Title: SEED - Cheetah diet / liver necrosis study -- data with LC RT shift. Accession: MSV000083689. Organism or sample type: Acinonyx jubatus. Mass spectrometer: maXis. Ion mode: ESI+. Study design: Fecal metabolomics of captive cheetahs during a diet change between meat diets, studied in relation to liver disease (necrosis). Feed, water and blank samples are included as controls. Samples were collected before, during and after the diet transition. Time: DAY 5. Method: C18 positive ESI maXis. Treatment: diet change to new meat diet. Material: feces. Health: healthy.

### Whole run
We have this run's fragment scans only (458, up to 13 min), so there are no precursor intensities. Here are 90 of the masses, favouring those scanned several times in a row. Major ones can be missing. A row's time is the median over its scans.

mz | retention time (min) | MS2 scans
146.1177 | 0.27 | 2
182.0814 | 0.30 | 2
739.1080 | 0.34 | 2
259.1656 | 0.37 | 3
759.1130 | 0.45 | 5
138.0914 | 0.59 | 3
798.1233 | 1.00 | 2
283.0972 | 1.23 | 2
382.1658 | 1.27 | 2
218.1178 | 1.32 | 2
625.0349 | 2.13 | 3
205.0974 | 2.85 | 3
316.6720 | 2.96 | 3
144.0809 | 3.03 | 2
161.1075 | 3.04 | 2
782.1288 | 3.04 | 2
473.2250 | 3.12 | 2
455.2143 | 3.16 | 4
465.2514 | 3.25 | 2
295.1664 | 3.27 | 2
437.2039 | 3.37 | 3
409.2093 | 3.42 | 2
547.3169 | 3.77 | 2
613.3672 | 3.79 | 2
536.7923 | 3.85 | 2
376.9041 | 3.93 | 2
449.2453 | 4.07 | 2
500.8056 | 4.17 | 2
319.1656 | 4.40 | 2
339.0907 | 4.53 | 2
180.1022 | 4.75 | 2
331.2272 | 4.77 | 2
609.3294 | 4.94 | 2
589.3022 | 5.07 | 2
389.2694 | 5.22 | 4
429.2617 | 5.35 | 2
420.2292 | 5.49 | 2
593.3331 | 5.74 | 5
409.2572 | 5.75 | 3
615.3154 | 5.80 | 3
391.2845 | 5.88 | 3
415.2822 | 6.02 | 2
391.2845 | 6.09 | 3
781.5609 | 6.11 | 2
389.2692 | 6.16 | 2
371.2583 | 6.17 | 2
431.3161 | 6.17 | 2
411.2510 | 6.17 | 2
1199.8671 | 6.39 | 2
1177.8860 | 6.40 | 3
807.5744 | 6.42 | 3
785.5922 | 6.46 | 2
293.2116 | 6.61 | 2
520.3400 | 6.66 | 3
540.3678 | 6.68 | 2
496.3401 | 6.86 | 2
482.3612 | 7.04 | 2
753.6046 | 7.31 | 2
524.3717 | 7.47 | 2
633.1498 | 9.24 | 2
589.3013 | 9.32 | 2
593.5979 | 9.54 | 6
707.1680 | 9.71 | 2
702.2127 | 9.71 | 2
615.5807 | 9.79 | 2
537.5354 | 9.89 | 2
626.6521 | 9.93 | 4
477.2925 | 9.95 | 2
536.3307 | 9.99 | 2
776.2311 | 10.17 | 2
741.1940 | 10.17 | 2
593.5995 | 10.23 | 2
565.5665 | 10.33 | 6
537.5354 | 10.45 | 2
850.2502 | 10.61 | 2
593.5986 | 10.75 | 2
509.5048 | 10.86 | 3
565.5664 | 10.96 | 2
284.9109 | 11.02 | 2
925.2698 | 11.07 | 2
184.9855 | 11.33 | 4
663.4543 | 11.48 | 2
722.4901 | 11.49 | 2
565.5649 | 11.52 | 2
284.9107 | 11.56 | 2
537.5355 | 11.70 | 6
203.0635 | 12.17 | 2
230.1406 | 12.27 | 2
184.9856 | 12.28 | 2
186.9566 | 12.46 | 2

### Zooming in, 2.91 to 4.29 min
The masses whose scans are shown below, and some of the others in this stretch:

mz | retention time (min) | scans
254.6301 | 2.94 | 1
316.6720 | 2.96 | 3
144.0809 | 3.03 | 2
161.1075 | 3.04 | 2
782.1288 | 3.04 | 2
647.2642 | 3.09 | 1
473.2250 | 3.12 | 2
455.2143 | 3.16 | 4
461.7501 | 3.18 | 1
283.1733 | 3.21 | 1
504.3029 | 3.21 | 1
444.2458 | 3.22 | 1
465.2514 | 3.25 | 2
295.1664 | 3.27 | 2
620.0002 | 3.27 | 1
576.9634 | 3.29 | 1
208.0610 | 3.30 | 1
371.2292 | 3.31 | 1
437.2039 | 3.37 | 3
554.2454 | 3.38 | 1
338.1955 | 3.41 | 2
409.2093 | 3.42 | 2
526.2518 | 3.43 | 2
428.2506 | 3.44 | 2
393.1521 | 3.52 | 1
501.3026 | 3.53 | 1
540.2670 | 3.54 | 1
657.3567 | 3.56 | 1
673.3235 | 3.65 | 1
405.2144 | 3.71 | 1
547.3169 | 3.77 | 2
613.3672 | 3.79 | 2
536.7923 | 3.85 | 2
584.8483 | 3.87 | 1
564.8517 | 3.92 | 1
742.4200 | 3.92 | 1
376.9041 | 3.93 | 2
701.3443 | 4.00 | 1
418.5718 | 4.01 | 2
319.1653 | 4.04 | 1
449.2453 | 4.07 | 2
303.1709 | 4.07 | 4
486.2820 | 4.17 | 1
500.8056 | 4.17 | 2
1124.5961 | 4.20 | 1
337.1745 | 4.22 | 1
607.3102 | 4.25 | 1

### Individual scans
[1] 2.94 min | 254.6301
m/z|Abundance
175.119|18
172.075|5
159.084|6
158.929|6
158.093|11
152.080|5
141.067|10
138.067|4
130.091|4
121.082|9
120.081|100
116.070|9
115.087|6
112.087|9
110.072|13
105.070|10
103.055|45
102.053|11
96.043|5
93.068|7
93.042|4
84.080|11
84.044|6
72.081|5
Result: Not annotated.

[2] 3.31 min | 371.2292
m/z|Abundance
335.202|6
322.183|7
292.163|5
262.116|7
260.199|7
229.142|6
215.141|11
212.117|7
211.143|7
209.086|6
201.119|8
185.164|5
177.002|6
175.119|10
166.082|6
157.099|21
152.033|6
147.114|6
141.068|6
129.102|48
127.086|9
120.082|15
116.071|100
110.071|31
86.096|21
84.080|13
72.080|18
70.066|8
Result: C17H31N4O5+; most likely C17H30N4O5 as [M+H]+. No structure assigned.
Peak assignments:
185.164: C10H21N2O+
175.119: C6H15N4O2+
166.082: C4H12N3O4+
152.033: C7H6NO3+
129.102: C6H13N2O+
127.086: C6H11N2O+
116.071: C5H10NO2+
110.071: C5H8N3+
86.096: C5H12N+
84.080: C5H10N+
72.080: C4H10N+
70.066: C4H8N+
Structure candidates for C17H30N4O5 [M+H]+, most likely first:
CC(C)C(NC(=O)CN)C(=O)NC(C(=O)N1CCCC1C(=O)O)C(C)C (in silico), p=0.18
none of these, p=0.82

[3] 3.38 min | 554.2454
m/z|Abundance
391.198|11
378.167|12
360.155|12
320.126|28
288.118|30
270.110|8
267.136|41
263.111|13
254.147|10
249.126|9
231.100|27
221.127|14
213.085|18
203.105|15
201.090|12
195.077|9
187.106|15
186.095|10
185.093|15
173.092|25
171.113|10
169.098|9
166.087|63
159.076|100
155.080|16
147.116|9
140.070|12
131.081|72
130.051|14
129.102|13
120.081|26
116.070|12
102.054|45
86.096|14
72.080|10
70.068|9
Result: Fragments with one fitting formula: 173.092 C7H13N2O3+, 171.113 C8H15N2O2+, 166.087 C9H12NO2+, 159.076 C6H11N2O3+, 131.081 C5H11N2O2+, 130.051 C5H8NO3+, 129.102 C6H13N2O+, 120.081 C8H10N+. Commonly read as 120.081 (phenylalanine immonium), though other structures fit.

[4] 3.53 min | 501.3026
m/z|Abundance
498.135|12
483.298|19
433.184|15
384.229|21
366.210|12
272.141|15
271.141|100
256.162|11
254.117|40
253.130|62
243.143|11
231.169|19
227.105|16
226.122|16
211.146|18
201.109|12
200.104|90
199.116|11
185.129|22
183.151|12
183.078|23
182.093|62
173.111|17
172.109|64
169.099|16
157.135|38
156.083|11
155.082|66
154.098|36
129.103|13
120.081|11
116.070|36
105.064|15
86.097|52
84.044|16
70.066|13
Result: C22H41N6O7+; most likely C22H40N6O7 as [M+H]+. No structure assigned.
Peak assignments:
272.141: C17H20O3+•
256.162: C7H22N5O5+
253.130: C11H17N4O3+
227.105: C13H13N3O+•
226.122: C13H14N4+•
200.104: C8H14N3O3+
185.129: C9H17N2O2+
183.078: C11H9N3+•
182.093: C8H12N3O2+
172.109: C7H14N3O2+
155.082: C7H11N2O2+
154.098: C7H12N3O+
129.103: C6H13N2O+
120.081: C8H10N+
116.070: C5H10NO2+
86.097: C5H12N+
84.044: C4H6NO+

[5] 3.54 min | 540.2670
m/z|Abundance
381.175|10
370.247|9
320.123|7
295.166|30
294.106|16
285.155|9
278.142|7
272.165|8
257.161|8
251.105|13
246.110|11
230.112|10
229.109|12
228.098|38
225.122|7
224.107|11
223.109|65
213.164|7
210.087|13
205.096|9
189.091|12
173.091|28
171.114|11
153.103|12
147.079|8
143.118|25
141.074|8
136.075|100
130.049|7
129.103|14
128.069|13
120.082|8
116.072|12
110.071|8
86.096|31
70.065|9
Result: C24H38N5O9+; most likely C24H37N5O9 as [M+H]+. No structure assigned. Class: Polypeptides.
Peak assignments:
320.123: C15H18N3O5+
295.166: C15H23N2O4+
272.165: C17H22NO2+
257.161: C11H21N4O3+
251.105: C15H13N3O+•
229.109: C12H13N4O+
228.098: C9H14N3O4+
224.107: C15H14NO+
213.164: C16H21+
210.087: C9H12N3O3+
205.096: C11H13N2O2+
189.091: C12H13O2+
171.114: C8H15N2O2+
153.103: C8H13N2O+
143.118: C7H15N2O+
136.075: C8H10NO+
130.049: C5H8NO3+
129.103: C6H13N2O+
110.071: C5H8N3+
86.096: C5H12N+
70.065: C4H8N+

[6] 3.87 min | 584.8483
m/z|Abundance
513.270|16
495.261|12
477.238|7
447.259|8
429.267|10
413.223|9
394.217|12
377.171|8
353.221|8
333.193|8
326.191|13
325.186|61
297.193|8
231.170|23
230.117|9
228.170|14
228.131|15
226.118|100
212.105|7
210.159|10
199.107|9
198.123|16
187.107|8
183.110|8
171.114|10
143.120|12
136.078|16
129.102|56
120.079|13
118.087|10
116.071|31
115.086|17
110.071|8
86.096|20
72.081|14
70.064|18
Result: Fragments with one fitting formula: 118.087 C5H12NO2+, 116.071 C5H10NO2+, 110.071 C5H8N3+, 86.096 C5H12N+, 72.081 C4H10N+. Commonly read as 86.096 (leucine or isoleucine immonium), though other structures fit.

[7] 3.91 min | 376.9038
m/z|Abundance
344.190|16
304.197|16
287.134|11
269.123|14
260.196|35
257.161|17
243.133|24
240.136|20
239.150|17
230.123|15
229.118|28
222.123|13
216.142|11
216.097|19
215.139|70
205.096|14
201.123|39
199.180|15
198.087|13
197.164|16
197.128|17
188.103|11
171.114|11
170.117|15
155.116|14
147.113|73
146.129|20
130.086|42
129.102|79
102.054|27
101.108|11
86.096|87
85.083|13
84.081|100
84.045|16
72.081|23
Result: Fragments with one fitting formula: 147.113 C6H15N2O2+, 146.129 C6H16N3O+, 86.096 C5H12N+, 84.081 C5H10N+, 72.081 C4H10N+. Commonly read as 86.096 (leucine or isoleucine immonium), 84.081 (lysine or pipecolate immonium), though other structures fit.

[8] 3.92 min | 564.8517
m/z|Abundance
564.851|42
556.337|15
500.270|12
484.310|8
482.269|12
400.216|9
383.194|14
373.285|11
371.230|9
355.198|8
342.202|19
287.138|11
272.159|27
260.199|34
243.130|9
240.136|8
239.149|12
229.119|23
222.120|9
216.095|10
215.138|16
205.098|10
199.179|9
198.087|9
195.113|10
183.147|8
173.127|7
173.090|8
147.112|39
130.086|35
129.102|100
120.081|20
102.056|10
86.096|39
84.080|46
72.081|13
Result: Fragments with one fitting formula: 120.081 C8H10N+, 86.096 C5H12N+, 84.080 C5H10N+, 72.081 C4H10N+. Commonly read as 120.081 (phenylalanine immonium), 86.096 (leucine or isoleucine immonium), 84.080 (lysine or pipecolate immonium), though other structures fit.

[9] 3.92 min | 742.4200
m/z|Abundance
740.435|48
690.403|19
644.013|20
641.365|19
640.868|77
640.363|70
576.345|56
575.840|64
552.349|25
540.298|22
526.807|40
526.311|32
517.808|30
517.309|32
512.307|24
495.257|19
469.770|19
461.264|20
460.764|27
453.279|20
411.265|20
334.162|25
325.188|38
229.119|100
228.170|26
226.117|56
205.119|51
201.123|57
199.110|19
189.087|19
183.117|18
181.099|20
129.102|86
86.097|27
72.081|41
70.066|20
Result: Fragments with one fitting formula: 86.097 C5H12N+, 72.081 C4H10N+. Commonly read as 86.097 (leucine or isoleucine immonium), though other structures fit.

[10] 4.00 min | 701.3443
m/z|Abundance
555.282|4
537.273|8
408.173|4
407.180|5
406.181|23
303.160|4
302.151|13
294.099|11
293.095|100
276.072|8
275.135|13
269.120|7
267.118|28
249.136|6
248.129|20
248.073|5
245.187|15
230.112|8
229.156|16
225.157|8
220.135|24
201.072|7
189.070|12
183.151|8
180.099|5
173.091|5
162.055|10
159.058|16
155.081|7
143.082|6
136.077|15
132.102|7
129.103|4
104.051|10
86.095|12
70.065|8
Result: Fragments with one fitting formula: 143.082 C6H11N2O2+, 132.102 C6H14NO2+, 70.065 C4H8N+.

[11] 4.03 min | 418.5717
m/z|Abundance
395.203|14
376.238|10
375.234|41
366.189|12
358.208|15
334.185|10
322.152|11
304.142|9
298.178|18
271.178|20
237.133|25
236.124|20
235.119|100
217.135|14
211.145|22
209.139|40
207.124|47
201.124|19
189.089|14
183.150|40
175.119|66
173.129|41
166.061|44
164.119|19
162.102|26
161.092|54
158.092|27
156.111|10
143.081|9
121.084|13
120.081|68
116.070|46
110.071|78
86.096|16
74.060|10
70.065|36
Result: Fragments with one fitting formula: 173.129 C8H17N2O2+, 162.102 C9H12N3+, 161.092 C6H13N2O3+, 158.092 C6H12N3O2+, 120.081 C8H10N+, 116.070 C5H10NO2+, 110.071 C5H8N3+, 86.096 C5H12N+, 74.060 C3H8NO+, 70.065 C4H8N+. Commonly read as 120.081 (phenylalanine immonium), 110.071 (histidine immonium), 86.096 (leucine or isoleucine immonium), though other structures fit.

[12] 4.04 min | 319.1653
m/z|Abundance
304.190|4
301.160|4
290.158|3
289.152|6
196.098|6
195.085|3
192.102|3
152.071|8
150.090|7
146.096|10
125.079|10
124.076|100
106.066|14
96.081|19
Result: Best ion formula, uncertain: C17H23N2O4+.
Peak assignments:
196.098: C10H14NO3+
152.071: C8H10NO2+
146.096: C10H12N+
124.076: C7H10NO+
106.066: C7H8N+
96.081: C6H10N+

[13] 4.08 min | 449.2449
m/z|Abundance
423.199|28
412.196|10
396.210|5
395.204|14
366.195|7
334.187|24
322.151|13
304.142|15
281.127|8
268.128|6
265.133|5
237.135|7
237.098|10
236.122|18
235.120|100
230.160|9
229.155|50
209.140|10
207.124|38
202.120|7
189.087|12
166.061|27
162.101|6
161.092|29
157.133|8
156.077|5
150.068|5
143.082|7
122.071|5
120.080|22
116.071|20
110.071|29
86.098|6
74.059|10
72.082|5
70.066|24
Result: Reads as magnesium adduct ion (MgC17H37N4O8+).

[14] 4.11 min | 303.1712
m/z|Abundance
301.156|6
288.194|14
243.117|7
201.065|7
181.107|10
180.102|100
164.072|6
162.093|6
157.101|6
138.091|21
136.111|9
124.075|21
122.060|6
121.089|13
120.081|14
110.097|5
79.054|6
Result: Best ion formula, uncertain: C17H23N2O3+.
Peak assignments:
180.102: C10H14NO2+
157.101: C12H13+
138.091: C8H12NO+
136.111: C9H14N+
124.075: C7H10NO+
122.060: C7H8NO+
121.089: C8H11N+•
120.081: C8H10N+
110.097: C7H12N+
79.054: C6H7+

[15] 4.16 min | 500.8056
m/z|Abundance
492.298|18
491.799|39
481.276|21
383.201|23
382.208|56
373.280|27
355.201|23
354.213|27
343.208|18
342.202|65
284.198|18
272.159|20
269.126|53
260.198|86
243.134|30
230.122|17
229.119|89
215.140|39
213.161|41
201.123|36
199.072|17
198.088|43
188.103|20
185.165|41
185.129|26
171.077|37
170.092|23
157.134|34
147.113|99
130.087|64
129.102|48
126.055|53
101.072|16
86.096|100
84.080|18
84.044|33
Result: Fragments with one fitting formula: 171.077 C7H11N2O3+, 170.092 C7H12N3O2+, 157.134 C8H17N2O+, 147.113 C6H15N2O2+, 130.087 C6H12NO2+, 129.102 C6H13N2O+, 126.055 C6H8NO2+, 86.096 C5H12N+, 84.080 C5H10N+, 84.044 C4H6NO+. Commonly read as 86.096 (leucine or isoleucine immonium), 84.080 (lysine or pipecolate immonium), 84.044 (glutamate or glutamine fragment), though other structures fit.

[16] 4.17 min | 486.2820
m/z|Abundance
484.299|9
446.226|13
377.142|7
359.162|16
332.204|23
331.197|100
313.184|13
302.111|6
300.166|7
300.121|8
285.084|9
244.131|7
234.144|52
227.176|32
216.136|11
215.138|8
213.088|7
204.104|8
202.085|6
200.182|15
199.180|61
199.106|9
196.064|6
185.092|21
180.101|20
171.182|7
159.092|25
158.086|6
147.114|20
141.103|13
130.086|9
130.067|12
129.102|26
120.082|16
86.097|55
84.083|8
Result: Fragments with one fitting formula: 159.092 C10H11N2+, 141.103 C7H13N2O+, 130.086 C6H12NO2+, 129.102 C6H13N2O+, 86.097 C5H12N+. Commonly read as 159.092 (tryptophan immonium), 86.097 (leucine or isoleucine immonium), though other structures fit.

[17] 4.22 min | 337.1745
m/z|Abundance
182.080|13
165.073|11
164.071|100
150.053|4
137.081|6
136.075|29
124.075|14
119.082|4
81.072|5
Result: Best ion formula, uncertain: C17H25N2O5+.
Peak assignments:
164.071: C9H10NO2+
136.075: C8H10NO+
124.075: C7H10NO+

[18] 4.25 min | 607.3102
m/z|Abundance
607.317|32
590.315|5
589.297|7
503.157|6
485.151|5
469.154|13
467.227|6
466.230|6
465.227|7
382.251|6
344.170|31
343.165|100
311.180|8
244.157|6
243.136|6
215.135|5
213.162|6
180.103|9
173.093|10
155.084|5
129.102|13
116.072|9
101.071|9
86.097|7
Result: Best ion formula, uncertain: C33H43N4O7+. A better scan would help confirm this.
Peak assignments:
607.317: C33H43N4O7+ (precursor)
465.227: C28H33O6+
343.165: C19H23N2O4+
311.180: C24H23+
173.093: C7H13N2O3+
129.102: C6H13N2O+
101.071: C4H9N2O+
86.097: C5H12N+

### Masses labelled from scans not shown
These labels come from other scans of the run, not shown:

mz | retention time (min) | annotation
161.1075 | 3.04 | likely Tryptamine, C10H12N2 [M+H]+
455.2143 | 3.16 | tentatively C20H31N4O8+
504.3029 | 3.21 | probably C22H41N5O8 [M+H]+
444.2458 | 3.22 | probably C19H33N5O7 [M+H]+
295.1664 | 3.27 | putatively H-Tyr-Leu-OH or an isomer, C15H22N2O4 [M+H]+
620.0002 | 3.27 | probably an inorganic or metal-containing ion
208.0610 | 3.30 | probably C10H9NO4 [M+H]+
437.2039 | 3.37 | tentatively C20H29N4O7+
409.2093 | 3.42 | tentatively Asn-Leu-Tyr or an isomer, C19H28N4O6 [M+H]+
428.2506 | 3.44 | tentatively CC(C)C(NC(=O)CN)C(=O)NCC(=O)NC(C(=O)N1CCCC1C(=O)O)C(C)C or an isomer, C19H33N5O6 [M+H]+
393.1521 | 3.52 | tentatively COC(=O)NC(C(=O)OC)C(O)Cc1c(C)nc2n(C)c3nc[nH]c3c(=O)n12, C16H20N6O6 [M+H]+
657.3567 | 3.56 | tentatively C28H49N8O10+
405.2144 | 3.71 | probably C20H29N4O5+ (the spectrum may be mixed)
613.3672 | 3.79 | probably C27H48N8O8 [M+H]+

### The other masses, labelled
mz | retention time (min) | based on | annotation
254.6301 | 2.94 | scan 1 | unknown
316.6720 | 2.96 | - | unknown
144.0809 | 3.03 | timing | probably [M+H-NH3]+ of the molecule that gives 161.1075 (likely Tryptamine)
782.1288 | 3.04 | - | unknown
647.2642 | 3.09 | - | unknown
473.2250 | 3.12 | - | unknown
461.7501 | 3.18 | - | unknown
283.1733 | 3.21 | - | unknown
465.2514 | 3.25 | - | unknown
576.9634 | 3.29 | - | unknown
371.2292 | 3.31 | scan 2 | probably C17H30N4O5 [M+H]+
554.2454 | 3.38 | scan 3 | unknown
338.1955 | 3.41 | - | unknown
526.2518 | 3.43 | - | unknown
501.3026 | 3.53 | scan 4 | probably C22H40N6O7 [M+H]+
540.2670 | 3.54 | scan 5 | probably C24H37N5O9 [M+H]+
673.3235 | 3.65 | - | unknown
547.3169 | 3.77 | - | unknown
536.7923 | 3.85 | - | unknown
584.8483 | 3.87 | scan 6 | unknown
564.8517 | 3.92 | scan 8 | unknown
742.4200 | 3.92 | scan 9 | unknown
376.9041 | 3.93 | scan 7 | unknown
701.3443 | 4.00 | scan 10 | unknown
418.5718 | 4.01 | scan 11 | unknown
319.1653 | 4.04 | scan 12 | tentatively C17H23N2O4+
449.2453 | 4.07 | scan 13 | probably a magnesium adduct ion
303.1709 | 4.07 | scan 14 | tentatively C17H23N2O3+
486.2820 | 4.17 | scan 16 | unknown
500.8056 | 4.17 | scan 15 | unknown
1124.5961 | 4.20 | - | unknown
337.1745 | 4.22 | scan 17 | tentatively C17H25N2O5+
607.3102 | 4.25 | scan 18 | tentatively C33H43N4O7+

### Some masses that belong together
- At 3.04 min, 2 masses probably come from one molecule, likely Tryptamine (C10H12N2): 161.1075 [M+H]+ and 144.0809 [M+H-NH3]+.